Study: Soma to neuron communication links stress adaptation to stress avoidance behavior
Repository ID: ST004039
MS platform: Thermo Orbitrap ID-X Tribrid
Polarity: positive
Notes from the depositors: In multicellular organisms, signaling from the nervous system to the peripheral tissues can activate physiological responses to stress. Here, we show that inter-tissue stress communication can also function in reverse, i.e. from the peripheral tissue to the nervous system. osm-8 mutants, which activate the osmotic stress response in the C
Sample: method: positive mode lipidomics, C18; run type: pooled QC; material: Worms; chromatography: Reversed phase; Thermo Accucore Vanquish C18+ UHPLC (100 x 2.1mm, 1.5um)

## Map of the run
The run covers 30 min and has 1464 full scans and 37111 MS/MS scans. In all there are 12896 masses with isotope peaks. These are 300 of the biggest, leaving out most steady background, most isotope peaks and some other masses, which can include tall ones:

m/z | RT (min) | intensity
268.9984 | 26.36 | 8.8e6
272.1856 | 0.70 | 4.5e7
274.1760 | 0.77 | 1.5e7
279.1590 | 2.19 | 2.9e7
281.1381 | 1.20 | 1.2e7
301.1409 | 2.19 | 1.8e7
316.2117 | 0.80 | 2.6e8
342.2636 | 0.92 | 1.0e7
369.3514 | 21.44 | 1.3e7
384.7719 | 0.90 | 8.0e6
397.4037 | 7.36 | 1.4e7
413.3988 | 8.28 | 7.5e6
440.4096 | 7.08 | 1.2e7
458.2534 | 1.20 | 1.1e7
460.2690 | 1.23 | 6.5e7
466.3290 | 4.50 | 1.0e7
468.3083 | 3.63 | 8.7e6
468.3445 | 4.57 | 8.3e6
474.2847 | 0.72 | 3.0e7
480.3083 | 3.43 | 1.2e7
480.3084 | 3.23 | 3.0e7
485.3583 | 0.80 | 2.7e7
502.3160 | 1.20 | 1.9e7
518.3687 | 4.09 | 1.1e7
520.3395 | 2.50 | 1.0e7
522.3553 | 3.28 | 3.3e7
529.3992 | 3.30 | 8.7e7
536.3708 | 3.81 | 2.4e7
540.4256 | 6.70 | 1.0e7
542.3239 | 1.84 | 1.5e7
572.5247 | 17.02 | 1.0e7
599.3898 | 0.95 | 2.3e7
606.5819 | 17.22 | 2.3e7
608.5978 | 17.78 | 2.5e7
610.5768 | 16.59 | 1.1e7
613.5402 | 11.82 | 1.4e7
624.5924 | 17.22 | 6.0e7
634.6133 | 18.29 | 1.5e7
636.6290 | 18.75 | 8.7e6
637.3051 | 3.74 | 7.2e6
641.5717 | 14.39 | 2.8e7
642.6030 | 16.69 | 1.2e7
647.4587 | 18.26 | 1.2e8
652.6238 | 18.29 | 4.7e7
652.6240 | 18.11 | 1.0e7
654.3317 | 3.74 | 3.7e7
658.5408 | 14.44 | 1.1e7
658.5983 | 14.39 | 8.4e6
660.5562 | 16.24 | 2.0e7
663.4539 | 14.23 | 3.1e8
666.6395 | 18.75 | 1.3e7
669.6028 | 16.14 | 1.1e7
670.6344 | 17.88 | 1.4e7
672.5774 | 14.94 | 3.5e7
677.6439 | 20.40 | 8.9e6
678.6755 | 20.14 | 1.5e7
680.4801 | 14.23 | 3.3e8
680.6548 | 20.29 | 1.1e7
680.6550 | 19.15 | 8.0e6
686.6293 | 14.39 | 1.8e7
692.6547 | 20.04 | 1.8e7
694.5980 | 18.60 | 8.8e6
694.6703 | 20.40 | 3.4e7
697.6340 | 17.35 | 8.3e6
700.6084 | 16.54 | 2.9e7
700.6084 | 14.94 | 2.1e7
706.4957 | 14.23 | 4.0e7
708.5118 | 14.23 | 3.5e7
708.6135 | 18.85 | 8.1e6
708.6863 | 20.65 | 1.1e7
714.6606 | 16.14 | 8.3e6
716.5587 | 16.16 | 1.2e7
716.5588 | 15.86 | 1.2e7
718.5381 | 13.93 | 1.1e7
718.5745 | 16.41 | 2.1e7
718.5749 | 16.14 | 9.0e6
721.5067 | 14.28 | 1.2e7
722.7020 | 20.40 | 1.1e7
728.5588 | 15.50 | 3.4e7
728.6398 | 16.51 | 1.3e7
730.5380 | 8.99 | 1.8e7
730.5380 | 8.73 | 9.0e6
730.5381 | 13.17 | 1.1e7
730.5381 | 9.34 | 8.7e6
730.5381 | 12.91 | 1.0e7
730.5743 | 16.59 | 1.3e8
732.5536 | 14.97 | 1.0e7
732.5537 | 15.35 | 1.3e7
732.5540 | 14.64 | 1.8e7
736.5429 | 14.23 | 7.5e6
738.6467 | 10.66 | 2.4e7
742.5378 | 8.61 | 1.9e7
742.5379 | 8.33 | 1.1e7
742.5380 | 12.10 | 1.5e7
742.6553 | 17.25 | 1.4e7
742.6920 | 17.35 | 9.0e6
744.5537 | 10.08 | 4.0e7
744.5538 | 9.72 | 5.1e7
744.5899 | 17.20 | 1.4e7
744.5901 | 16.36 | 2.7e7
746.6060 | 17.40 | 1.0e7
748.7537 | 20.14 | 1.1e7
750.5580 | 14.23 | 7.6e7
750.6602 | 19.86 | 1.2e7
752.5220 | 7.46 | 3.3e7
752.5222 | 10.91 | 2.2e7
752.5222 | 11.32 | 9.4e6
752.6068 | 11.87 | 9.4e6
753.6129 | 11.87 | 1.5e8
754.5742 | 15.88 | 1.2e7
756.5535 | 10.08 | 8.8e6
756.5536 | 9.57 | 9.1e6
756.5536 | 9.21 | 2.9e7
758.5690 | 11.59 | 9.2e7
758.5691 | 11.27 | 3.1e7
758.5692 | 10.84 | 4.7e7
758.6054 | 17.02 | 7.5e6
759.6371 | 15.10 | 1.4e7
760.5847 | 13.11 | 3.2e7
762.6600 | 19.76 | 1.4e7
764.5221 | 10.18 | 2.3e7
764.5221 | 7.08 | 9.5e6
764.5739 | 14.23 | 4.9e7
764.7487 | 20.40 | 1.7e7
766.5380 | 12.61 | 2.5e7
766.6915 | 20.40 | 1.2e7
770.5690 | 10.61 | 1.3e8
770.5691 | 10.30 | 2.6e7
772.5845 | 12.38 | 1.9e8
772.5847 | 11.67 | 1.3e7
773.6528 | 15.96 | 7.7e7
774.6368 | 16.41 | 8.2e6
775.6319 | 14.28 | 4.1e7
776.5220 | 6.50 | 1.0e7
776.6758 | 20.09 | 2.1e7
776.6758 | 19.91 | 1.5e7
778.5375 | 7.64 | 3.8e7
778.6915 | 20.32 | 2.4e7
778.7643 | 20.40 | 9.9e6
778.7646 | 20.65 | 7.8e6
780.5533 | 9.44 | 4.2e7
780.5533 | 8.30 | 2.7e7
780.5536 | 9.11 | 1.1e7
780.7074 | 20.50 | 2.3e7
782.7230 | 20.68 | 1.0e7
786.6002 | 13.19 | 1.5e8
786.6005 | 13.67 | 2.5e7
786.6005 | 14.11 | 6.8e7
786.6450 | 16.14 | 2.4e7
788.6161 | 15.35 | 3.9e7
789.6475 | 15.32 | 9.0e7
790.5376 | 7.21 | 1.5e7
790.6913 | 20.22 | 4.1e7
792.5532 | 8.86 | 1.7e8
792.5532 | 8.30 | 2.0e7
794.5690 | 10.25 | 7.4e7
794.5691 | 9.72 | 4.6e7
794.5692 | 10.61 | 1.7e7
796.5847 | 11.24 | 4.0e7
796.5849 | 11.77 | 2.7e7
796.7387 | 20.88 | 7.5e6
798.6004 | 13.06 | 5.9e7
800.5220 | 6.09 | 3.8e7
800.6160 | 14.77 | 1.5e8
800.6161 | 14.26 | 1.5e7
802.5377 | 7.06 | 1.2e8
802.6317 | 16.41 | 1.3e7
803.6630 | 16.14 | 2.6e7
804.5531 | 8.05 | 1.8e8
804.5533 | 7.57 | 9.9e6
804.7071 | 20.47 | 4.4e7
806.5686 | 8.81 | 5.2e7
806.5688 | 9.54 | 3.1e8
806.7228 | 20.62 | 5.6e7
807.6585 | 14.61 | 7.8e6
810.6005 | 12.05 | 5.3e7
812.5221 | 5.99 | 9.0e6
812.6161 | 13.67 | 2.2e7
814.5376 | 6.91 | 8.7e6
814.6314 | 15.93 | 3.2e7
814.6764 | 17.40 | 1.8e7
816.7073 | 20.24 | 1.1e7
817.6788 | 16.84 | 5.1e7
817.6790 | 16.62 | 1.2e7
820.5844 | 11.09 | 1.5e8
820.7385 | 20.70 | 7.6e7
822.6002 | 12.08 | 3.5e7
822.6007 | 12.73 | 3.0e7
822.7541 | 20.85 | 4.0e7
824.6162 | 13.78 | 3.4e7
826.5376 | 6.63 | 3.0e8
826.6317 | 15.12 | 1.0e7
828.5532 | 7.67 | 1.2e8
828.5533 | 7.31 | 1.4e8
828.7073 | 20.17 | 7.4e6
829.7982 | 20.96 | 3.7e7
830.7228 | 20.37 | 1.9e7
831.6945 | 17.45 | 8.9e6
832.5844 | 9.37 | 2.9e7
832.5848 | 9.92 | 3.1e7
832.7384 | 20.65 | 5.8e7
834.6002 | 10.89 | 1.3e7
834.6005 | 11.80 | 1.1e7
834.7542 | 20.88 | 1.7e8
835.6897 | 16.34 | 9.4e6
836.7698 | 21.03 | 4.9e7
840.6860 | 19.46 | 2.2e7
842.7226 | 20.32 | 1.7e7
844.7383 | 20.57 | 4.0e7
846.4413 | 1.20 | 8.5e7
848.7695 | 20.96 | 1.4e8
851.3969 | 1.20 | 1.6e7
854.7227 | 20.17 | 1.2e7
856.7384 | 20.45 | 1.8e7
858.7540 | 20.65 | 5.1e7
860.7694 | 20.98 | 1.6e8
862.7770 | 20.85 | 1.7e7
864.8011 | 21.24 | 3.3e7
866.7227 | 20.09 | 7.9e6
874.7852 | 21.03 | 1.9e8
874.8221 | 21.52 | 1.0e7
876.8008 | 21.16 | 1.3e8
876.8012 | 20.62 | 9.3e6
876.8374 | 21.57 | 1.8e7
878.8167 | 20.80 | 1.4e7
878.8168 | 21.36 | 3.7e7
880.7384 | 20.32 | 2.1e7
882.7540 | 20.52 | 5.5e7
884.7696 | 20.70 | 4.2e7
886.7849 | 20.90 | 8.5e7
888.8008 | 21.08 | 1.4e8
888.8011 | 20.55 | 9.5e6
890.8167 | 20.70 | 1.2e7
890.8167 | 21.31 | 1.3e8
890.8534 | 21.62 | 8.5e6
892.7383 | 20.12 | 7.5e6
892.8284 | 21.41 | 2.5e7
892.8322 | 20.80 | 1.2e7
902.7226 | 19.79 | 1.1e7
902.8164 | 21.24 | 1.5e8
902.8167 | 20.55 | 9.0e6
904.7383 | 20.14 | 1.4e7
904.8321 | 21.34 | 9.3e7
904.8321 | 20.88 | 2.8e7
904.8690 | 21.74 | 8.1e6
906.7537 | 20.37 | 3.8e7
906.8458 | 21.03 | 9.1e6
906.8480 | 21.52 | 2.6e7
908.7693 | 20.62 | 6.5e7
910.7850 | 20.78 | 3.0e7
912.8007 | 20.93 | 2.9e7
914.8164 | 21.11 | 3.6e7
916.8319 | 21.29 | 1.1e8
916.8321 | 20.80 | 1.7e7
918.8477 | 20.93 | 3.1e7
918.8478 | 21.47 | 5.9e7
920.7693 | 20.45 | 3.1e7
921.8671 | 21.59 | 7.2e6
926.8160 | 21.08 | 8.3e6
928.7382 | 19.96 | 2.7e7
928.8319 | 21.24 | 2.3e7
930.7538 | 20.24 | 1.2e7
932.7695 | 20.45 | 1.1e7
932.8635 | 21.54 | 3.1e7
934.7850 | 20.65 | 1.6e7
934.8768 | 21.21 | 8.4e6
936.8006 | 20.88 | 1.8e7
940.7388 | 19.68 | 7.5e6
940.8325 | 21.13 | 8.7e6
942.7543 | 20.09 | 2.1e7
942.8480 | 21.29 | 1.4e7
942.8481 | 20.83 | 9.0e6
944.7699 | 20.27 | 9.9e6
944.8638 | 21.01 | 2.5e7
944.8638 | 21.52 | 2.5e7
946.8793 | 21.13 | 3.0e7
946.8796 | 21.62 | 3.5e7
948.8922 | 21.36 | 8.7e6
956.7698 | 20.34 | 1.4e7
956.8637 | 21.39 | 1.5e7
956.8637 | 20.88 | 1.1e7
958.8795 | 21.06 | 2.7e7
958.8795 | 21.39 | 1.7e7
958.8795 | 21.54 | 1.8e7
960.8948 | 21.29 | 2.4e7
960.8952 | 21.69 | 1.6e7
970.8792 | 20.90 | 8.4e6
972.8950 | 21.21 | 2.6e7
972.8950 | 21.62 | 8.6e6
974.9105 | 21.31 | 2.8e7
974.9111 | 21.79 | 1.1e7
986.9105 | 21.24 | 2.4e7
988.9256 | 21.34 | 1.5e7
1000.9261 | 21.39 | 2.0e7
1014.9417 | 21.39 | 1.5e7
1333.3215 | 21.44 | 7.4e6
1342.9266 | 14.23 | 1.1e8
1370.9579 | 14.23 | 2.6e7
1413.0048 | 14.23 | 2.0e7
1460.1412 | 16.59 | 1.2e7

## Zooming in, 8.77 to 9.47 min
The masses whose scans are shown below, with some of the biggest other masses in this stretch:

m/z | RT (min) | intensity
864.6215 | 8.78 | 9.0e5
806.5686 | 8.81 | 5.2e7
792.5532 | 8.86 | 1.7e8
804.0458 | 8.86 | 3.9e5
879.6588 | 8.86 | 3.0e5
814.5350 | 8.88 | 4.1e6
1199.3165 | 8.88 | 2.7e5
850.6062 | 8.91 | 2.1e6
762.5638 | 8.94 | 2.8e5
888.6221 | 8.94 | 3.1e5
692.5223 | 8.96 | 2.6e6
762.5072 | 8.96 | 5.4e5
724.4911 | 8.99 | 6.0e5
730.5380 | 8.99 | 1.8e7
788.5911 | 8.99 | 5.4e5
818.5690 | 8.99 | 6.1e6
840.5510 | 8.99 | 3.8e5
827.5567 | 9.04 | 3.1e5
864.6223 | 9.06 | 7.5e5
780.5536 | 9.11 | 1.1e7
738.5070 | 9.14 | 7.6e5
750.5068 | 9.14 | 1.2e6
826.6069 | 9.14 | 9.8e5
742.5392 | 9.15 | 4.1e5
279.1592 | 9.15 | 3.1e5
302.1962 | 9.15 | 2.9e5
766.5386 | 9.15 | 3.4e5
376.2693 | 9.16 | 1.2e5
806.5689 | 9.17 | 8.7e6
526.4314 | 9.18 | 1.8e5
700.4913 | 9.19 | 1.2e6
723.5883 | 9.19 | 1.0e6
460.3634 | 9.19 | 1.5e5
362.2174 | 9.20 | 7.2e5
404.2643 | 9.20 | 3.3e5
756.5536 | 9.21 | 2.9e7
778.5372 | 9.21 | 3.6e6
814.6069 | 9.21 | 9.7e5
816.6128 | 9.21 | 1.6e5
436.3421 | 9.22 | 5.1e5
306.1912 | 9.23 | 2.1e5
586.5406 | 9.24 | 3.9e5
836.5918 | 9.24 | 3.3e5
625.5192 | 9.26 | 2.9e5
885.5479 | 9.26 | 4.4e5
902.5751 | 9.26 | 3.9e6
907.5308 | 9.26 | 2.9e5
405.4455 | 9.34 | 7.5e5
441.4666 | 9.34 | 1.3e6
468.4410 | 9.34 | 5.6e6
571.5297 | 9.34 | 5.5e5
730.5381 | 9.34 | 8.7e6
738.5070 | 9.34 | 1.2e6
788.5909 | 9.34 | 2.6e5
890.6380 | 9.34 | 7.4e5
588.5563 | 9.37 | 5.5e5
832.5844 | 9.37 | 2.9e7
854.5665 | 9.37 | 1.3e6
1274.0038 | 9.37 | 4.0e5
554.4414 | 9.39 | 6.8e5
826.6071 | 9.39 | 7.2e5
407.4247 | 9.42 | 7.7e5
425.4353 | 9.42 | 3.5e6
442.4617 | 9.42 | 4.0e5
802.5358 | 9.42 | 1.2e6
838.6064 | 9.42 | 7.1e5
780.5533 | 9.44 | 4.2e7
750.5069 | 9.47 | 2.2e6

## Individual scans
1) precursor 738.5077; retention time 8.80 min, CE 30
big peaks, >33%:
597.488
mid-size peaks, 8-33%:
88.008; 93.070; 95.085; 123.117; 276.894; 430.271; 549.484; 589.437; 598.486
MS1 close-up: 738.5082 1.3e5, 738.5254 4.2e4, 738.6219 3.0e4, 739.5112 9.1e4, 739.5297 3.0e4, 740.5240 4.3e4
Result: Lipid: PE 36:5 (C41H72NO8P, [M+H]+).
Peak assignments:
93.070 = C7H9+
95.085 = C7H11+
123.117 = C9H15+
430.271 = C22H41NO5P+
589.437 = C36H62O4P+
597.488 = C39H65O4+

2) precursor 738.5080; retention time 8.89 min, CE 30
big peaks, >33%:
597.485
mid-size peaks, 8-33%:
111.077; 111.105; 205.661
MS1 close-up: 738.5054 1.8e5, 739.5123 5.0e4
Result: Ion formula C41H73NO8P+; adduct and structure open. This scan alone may not settle the call.

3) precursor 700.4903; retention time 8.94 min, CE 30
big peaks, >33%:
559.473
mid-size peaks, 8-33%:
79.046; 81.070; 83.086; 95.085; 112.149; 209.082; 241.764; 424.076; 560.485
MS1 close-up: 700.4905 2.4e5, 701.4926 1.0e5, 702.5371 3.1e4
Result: phosphatidylethanolamine; PE 33:3; C38H70NO8P; [M+H]+. Only the total of carbons and double bonds is known.
Peak assignments:
81.070 = C6H9+
83.086 = C6H11+
95.085 = C7H11+
559.473 = C36H63O4+

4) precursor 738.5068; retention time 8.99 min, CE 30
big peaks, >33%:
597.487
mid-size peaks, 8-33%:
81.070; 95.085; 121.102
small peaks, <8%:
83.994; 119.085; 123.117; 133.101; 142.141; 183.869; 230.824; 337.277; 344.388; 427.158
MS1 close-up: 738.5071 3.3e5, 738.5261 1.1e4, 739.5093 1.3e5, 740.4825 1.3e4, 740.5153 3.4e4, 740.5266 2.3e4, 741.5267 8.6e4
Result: PE 36:5, C41H72NO8P, [M+H]+; phosphatidylethanolamine by its class-specific fragments.
Peak assignments:
81.070 = C6H9+
95.085 = C7H11+
119.085 = C9H11+
121.102 = C9H13+
123.117 = C9H15+
133.101 = C10H13+
597.487 = C39H65O4+

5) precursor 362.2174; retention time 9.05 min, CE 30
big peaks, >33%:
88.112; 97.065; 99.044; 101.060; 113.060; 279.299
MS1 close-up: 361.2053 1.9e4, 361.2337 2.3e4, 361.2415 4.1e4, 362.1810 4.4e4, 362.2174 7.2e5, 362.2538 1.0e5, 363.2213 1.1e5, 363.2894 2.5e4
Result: Ion formula C17H32NO7+; adduct and structure open.
Peak assignments:
97.065 = C6H9O+
99.044 = C5H7O2+
101.060 = C5H9O2+
113.060 = C6H9O2+

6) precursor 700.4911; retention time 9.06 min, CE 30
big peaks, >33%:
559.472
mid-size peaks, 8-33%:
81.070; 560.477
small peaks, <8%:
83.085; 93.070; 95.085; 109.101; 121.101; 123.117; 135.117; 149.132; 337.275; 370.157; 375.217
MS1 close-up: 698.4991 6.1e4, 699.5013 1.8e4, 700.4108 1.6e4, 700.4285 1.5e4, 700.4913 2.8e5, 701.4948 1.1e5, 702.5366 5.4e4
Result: phosphatidylethanolamine; PE 33:3; C38H70NO8P; [M+H]+. Sum composition; the individual chains are not resolved.
Peak assignments:
81.070 = C6H9+
83.085 = C6H11+
93.070 = C7H9+
95.085 = C7H11+
109.101 = C8H13+
121.101 = C9H13+
123.117 = C9H15+
135.117 = C10H15+
149.132 = C11H17+
559.472 = C36H63O4+

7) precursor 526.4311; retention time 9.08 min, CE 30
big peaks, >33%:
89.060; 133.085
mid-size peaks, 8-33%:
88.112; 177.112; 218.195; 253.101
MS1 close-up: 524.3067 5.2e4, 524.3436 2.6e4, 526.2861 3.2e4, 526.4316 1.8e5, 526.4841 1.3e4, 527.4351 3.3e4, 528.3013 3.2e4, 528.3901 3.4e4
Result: Ion formula C27H60NO8+; adduct and structure open.

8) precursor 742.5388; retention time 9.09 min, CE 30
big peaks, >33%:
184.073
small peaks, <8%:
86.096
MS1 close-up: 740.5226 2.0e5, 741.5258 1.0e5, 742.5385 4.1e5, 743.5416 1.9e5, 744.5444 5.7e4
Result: Ion formula C41H77NO8P+; adduct and structure open.
Peak assignments:
184.073 = C5H15NO4P+

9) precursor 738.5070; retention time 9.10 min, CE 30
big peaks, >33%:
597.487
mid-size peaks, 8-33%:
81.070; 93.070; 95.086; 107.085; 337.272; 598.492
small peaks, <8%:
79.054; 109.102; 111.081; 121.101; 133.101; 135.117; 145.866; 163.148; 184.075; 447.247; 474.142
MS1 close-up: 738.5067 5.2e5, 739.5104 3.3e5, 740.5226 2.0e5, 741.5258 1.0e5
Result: Ion formula C41H73NO8P+; adduct and structure open. Class: Glycerophospholipids.
Peak assignments:
79.054 = C6H7+
81.070 = C6H9+
93.070 = C7H9+
95.086 = C7H11+
107.085 = C8H11+
111.081 = C7H11O+
133.101 = C10H13+
163.148 = C12H19+
184.075 = C12H10NO+
337.272 = C21H37O3+
597.487 = C39H65O4+

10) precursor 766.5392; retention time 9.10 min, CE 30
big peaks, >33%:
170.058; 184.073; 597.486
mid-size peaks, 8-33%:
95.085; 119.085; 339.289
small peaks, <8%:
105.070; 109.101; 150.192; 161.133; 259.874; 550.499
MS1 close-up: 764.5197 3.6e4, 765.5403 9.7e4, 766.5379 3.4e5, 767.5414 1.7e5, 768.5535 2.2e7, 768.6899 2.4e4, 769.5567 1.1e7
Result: Ion formula C43H77NO8P+; adduct and structure open. Class: Glycerophospholipids.
Peak assignments:
95.085 = C7H11+
105.070 = C8H9+
109.101 = C8H13+
119.085 = C9H11+
161.133 = C12H17+
170.058 = C4H13NO4P+
184.073 = C5H15NO4P+
339.289 = C21H39O3+
550.499 = C38H64NO+

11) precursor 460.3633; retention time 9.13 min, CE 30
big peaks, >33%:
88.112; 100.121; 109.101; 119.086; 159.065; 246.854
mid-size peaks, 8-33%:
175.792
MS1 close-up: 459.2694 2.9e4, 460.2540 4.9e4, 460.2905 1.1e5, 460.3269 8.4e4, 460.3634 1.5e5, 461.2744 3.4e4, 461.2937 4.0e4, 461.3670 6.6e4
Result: Best ion formula, uncertain: C25H50NO6+. The spectrum may be mixed.
Peak assignments:
109.101 = C8H13+
119.086 = C9H11+
159.065 = C7H11O4+

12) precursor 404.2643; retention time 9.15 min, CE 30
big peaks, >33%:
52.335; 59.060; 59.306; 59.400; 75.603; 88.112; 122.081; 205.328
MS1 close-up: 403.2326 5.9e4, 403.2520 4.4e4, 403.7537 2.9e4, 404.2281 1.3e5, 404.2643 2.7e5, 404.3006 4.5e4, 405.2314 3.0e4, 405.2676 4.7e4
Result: Best ion formula, uncertain: C20H38NO7+. This scan alone may not settle the call. Some main peaks are unassigned, so the spectrum may be mixed.

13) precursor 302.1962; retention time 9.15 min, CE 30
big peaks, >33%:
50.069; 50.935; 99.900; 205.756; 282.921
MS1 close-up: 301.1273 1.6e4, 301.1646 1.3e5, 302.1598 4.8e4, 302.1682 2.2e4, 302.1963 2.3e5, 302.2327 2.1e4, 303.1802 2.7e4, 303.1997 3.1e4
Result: Best ion formula, uncertain: C15H28NO5+. This scan alone may not settle the call. Some main peaks are unassigned, so the spectrum may be mixed.

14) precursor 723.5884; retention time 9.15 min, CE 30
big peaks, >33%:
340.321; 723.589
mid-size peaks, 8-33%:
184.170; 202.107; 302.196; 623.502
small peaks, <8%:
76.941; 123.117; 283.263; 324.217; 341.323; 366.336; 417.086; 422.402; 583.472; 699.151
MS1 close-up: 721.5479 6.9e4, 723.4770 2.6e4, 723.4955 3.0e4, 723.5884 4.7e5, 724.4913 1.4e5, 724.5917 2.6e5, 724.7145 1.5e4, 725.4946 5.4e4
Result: Best ion formula, uncertain: C42H79N2O7+.
Peak assignments:
123.117 = C9H15+
184.170 = C11H22NO+
202.107 = C9H16NO4+
283.263 = C18H35O2+
302.196 = C15H28NO5+
324.217 = C18H30NO4+
340.321 = C21H42NO2+
366.336 = C23H44NO2+
623.502 = C41H67O4+
723.589 = C42H79N2O7+ precursor

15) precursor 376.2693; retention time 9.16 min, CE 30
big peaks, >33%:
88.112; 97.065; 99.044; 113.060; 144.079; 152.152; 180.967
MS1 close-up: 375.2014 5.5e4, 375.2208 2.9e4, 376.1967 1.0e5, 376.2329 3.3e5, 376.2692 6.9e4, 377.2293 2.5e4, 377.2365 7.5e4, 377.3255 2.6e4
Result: Best ion formula, uncertain: C19H38NO6+. The spectrum may be mixed.
Peak assignments:
88.112 = C5H14N+
97.065 = C6H9O+
99.044 = C5H7O2+
113.060 = C6H9O2+

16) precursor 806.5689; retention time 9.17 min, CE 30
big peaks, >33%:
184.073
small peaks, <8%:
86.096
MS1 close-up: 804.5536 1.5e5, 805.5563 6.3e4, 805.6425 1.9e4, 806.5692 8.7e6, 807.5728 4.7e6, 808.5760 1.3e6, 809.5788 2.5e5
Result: [M+H]+ of PC 38:6, C46H80NO8P.
Peak assignments:
184.073 = C5H15NO4P+

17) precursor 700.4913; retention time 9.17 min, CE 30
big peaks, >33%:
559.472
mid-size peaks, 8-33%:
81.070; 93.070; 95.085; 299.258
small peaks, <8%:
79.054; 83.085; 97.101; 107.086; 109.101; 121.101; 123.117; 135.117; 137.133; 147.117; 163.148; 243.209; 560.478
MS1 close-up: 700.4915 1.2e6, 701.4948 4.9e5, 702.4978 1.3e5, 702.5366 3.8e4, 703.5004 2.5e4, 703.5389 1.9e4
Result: [M+H]+ of PE 33:3, C38H70NO8P (rule-based lipid annotation). Only the total of carbons and double bonds is known.
Peak assignments:
81.070 = C6H9+
93.070 = C7H9+
95.085 = C7H11+
107.086 = C8H11+
109.101 = C8H13+
121.101 = C9H13+
123.117 = C9H15+
135.117 = C10H15+
163.148 = C12H19+
299.258 = C18H35O3+
559.472 = C36H63O4+

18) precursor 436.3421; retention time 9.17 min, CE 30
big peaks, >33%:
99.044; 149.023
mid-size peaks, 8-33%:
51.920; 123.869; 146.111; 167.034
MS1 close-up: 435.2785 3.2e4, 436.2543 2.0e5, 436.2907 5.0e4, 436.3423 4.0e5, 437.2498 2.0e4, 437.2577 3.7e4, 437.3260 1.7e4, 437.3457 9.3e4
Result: Best ion formula, uncertain: C26H46NO4+.
Peak assignments:
99.044 = C5H7O2+
149.023 = C8H5O3+
167.034 = C8H7O4+
Ranked candidates for C26H42O4 [M+NH4]+:
Dinonyl phthalate, CCCCCCCCCOC(=O)c1ccccc1C(=O)OCCCCCCCCC 12%
bis(2-ethylheptyl) benzene-1,2-dicarboxylate, CCCCCC(CC)COC(=O)c1ccccc1C(=O)OCC(CC)CCCCC 6%
Octyl decyl phthalate, CCCCCCCCCCOC(=O)c1ccccc1C(=O)OCCCCCCCC 4%
2-octadecoxycarbonylbenzoic acid, CCCCCCCCCCCCCCCCCCOC(=O)c1ccccc1C(=O)O 4%
not listed 74%

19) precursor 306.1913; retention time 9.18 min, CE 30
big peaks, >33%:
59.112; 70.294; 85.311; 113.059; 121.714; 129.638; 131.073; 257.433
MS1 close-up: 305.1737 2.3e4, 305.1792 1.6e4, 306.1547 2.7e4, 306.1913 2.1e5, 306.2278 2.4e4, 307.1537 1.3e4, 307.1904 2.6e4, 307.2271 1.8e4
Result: Ion formula C14H28NO6+; adduct and structure open. Another ion of the same compound would help confirm this. Some main peaks are unassigned, so the spectrum may be mixed.

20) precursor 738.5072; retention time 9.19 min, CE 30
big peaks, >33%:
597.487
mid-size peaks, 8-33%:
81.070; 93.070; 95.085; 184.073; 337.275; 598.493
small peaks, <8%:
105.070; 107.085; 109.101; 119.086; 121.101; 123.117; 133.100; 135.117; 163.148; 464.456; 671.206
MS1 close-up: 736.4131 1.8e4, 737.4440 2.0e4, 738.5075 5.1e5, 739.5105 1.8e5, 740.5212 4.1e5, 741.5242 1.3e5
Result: Ion formula C41H73NO8P+; adduct and structure open.
Peak assignments:
81.070 = C6H9+
93.070 = C7H9+
95.085 = C7H11+
105.070 = C8H9+
107.085 = C8H11+
109.101 = C8H13+
119.086 = C9H11+
121.101 = C9H13+
123.117 = C9H15+
133.100 = C10H13+
135.117 = C10H15+
163.148 = C12H19+
184.073 = C5H15NO4P+
597.487 = C39H65O4+

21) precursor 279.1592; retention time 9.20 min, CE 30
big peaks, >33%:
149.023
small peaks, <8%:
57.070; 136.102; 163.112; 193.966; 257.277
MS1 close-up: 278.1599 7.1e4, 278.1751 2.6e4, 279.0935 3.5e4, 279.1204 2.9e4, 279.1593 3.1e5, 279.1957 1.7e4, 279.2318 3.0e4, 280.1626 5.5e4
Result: [M+H]+ of C16H22O4; a weak lead is Diisobutyl phthalate, CC(C)COC(=O)c1ccccc1C(=O)OCC(C)C or something close to it.
Peak assignments:
57.070 = C4H9+
149.023 = C8H5O3+
163.112 = C11H15O+

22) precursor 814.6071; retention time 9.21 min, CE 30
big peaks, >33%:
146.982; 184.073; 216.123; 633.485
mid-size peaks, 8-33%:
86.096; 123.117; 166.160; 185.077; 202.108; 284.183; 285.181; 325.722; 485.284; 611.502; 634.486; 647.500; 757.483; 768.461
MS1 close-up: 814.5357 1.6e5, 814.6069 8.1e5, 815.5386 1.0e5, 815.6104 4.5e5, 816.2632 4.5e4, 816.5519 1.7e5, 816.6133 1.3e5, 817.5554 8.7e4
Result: Best ion formula, uncertain: C44H85N3O8P+. Another ion of the same compound would help confirm this.
Peak assignments:
86.096 = C5H12N+
123.117 = C9H15+
184.073 = C5H15NO4P+
202.108 = C9H16NO4+
216.123 = C10H18NO4+
285.181 = C12H30O5P+
633.485 = C35H70O7P+

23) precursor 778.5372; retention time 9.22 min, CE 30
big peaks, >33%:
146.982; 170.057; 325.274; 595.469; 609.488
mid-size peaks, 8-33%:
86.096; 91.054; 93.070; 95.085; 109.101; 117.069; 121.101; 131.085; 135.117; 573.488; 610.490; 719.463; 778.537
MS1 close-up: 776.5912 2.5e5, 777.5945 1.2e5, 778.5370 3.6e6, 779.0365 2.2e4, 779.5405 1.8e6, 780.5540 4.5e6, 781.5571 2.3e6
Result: [M+Na]+ of C42H78NO8P; a weak lead is PE-NMe(16:0/20:3(8Z,11Z,14Z)), CCCCCC=CCC=CCC=CCCCCCCC(=O)OC(COC(=O)CCCCCCCCCCCCCCC)COP(=O)(O)OCCNC or something close to it. Class: Glycerophospholipids. Another ion of the same compound would help confirm this.
Peak assignments:
86.096 = C5H12N+
91.054 = C7H7+
93.070 = C7H9+
95.085 = C7H11+
109.101 = C8H13+
117.069 = C9H9+
121.101 = C9H13+
131.085 = C10H11+
135.117 = C10H15+
146.982 = C2H5NaO4P+
325.274 = C20H37O3+
573.488 = C37H65O4+
609.488 = C40H65O4+
719.463 = C39H69NaO8P+ loss of C3H9N
778.537 = C42H78NNaO8P+ precursor

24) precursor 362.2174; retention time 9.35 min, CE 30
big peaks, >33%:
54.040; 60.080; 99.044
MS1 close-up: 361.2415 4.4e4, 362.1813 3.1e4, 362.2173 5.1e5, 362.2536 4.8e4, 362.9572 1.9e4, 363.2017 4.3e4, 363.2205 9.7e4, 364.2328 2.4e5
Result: Best ion formula, uncertain: C17H32NO7+. This scan alone may not settle the call.
Peak assignments:
99.044 = C5H7O2+

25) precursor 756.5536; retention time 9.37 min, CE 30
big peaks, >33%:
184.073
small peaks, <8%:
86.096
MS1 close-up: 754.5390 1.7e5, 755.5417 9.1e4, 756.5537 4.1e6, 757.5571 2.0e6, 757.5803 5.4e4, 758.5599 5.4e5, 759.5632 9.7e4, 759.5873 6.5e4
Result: Appears at about the same time as scan 23, and the two masses fit one molecule, C42H78NO8P, as [M+Na]+ there and [M+H]+ here. That would make the ion C42H79NO8P+.
Peak assignments:
184.073 = C5H15NO4P+

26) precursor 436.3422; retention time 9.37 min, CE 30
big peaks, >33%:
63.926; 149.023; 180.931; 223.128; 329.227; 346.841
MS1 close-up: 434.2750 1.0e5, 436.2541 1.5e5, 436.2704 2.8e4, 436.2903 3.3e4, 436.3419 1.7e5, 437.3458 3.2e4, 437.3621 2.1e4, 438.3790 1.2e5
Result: Ion formula C26H46NO4+; adduct and structure open. This scan alone may not settle the call. Some main peaks are unassigned, so the spectrum may be mixed. The spectrum may be mixed.

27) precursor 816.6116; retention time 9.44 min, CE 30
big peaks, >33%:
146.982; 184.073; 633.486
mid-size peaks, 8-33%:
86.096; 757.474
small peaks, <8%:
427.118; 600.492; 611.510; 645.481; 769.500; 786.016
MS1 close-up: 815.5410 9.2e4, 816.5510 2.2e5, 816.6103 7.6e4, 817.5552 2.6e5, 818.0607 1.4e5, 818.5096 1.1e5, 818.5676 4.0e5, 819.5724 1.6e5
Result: Best ion formula, uncertain: C45H87NO9P+. Class: Glycerophospholipids. This scan alone may not settle the call. The spectrum may be mixed.
Peak assignments:
86.096 = C5H12N+
184.073 = C5H15NO4P+
633.486 = C35H70O7P+

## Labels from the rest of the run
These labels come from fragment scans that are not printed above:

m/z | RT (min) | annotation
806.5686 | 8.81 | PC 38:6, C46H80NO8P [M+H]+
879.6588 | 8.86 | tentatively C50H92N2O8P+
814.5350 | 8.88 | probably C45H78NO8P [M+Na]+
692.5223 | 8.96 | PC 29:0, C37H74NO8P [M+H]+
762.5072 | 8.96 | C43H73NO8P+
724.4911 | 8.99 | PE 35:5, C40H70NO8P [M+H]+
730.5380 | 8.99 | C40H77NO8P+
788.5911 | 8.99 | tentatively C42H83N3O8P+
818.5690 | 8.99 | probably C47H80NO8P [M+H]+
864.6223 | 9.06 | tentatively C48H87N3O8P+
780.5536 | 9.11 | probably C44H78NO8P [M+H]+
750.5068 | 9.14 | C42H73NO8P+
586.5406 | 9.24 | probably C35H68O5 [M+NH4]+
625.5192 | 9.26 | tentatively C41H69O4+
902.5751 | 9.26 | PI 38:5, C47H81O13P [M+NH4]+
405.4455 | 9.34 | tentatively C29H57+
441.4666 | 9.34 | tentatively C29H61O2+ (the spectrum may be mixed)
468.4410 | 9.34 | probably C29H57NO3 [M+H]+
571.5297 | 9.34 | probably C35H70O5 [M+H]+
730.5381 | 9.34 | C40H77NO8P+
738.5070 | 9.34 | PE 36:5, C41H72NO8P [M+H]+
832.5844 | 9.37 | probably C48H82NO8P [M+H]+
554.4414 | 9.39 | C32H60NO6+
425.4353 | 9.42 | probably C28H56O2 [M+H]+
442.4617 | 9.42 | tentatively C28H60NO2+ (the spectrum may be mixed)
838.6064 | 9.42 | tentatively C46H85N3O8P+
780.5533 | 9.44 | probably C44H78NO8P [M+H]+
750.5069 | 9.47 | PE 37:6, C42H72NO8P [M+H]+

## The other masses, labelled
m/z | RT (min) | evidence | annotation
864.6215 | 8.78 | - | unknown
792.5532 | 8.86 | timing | probably [M+H]+ of the molecule that gives 814.5350 (C45H78NO8P)
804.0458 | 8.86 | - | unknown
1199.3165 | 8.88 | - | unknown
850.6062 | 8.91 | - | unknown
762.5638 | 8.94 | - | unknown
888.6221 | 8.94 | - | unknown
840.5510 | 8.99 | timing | probably [M+Na]+ of the molecule that gives 818.5690 (C47H80NO8P)
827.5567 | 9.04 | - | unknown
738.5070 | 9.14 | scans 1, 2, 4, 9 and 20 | PE 36:5, C41H72NO8P [M+H]+
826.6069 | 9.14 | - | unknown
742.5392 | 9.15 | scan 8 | C41H77NO8P+
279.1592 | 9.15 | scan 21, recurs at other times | tentatively Diisobutyl phthalate or an isomer, C16H22O4 [M+H]+, usually a lab contaminant (perhaps background, or a peak's tail)
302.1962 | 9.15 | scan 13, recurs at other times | tentatively C15H28NO5+ (the spectrum may be mixed) (perhaps background, or a peak's tail)
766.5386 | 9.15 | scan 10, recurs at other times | C43H77NO8P+ (perhaps background, or a peak's tail)
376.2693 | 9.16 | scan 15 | tentatively C19H38NO6+ (the spectrum may be mixed)
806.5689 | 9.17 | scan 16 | PC 38:6, C46H80NO8P [M+H]+
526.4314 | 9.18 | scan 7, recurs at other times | C27H60NO8+ (perhaps background, or a peak's tail)
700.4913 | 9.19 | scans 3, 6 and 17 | PE 33:3, C38H70NO8P [M+H]+
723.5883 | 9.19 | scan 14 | tentatively C42H79N2O7+
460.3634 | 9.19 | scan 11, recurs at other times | tentatively C25H50NO6+ (the spectrum may be mixed) (perhaps background, or a peak's tail)
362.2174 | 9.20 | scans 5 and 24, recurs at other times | C17H32NO7+ (perhaps background, or a peak's tail)
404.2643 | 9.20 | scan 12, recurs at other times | tentatively C20H38NO7+ (the spectrum may be mixed) (perhaps background, or a peak's tail)
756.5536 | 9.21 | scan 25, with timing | probably [M+H]+ of the molecule that gives 778.5372 (tentatively PE-NMe(16:0/20:3(8Z,11Z,14Z)) or an isomer)
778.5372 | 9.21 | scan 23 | tentatively PE-NMe(16:0/20:3(8Z,11Z,14Z)) or an isomer, C42H78NO8P [M+Na]+
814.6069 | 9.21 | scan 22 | tentatively C44H85N3O8P+
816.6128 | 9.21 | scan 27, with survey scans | probably an isotope peak of 814.6069, and not the ion that its scan alone suggests
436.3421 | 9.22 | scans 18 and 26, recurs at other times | tentatively C26H46NO4+ (perhaps background, or a peak's tail)
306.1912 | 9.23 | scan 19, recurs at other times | probably C14H28NO6+ (the spectrum may be mixed) (perhaps background, or a peak's tail)
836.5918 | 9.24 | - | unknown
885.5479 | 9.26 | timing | probably [M+H]+ of the molecule that gives 902.5751 (PI 38:5)
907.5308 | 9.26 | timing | probably [M+Na]+ of the molecule that gives 902.5751 (PI 38:5)
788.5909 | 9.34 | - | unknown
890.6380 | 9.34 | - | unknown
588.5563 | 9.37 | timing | probably [M+NH4]+ of the molecule that gives 571.5297 (C35H70O5)
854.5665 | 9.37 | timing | probably [M+Na]+ of the molecule that gives 832.5844 (C48H82NO8P)
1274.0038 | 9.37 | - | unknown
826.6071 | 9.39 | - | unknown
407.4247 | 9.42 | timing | probably [M+H-H2O]+ of the molecule that gives 425.4353 (C28H56O2)
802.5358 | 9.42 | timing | probably [M+Na]+ of the molecule that gives 780.5533 (C44H78NO8P)

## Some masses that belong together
- At 8.88 min, 2 masses probably come from one molecule, C45H78NO8P: 814.5350 [M+Na]+ and 792.5532 [M+H]+.
- At 8.99 min, 2 masses probably come from one molecule, C47H80NO8P: 818.5690 [M+H]+ and 840.5510 [M+Na]+.
- At 9.21 min, 2 masses probably come from one molecule, tentatively PE-NMe(16:0/20:3(8Z,11Z,14Z)) or an isomer (C42H78NO8P): 778.5372 [M+Na]+ and 756.5536 [M+H]+.
- At 9.26 min, 3 masses probably come from one molecule, PI 38:5 (C47H81O13P): 902.5751 [M+NH4]+, 885.5479 [M+H]+ and 907.5308 [M+Na]+.
- At 9.34 min, 2 masses probably come from one molecule, C35H70O5: 571.5297 [M+H]+ and 588.5563 [M+NH4]+.
- At 9.37 min, 2 masses probably come from one molecule, C48H82NO8P: 832.5844 [M+H]+ and 854.5665 [M+Na]+.
- At 9.42 min, 2 masses probably come from one molecule, C28H56O2: 425.4353 [M+H]+ and 407.4247 [M+H-H2O]+.
- At 9.44 min, 2 masses probably come from one molecule, C44H78NO8P: 780.5533 [M+H]+ and 802.5358 [M+Na]+.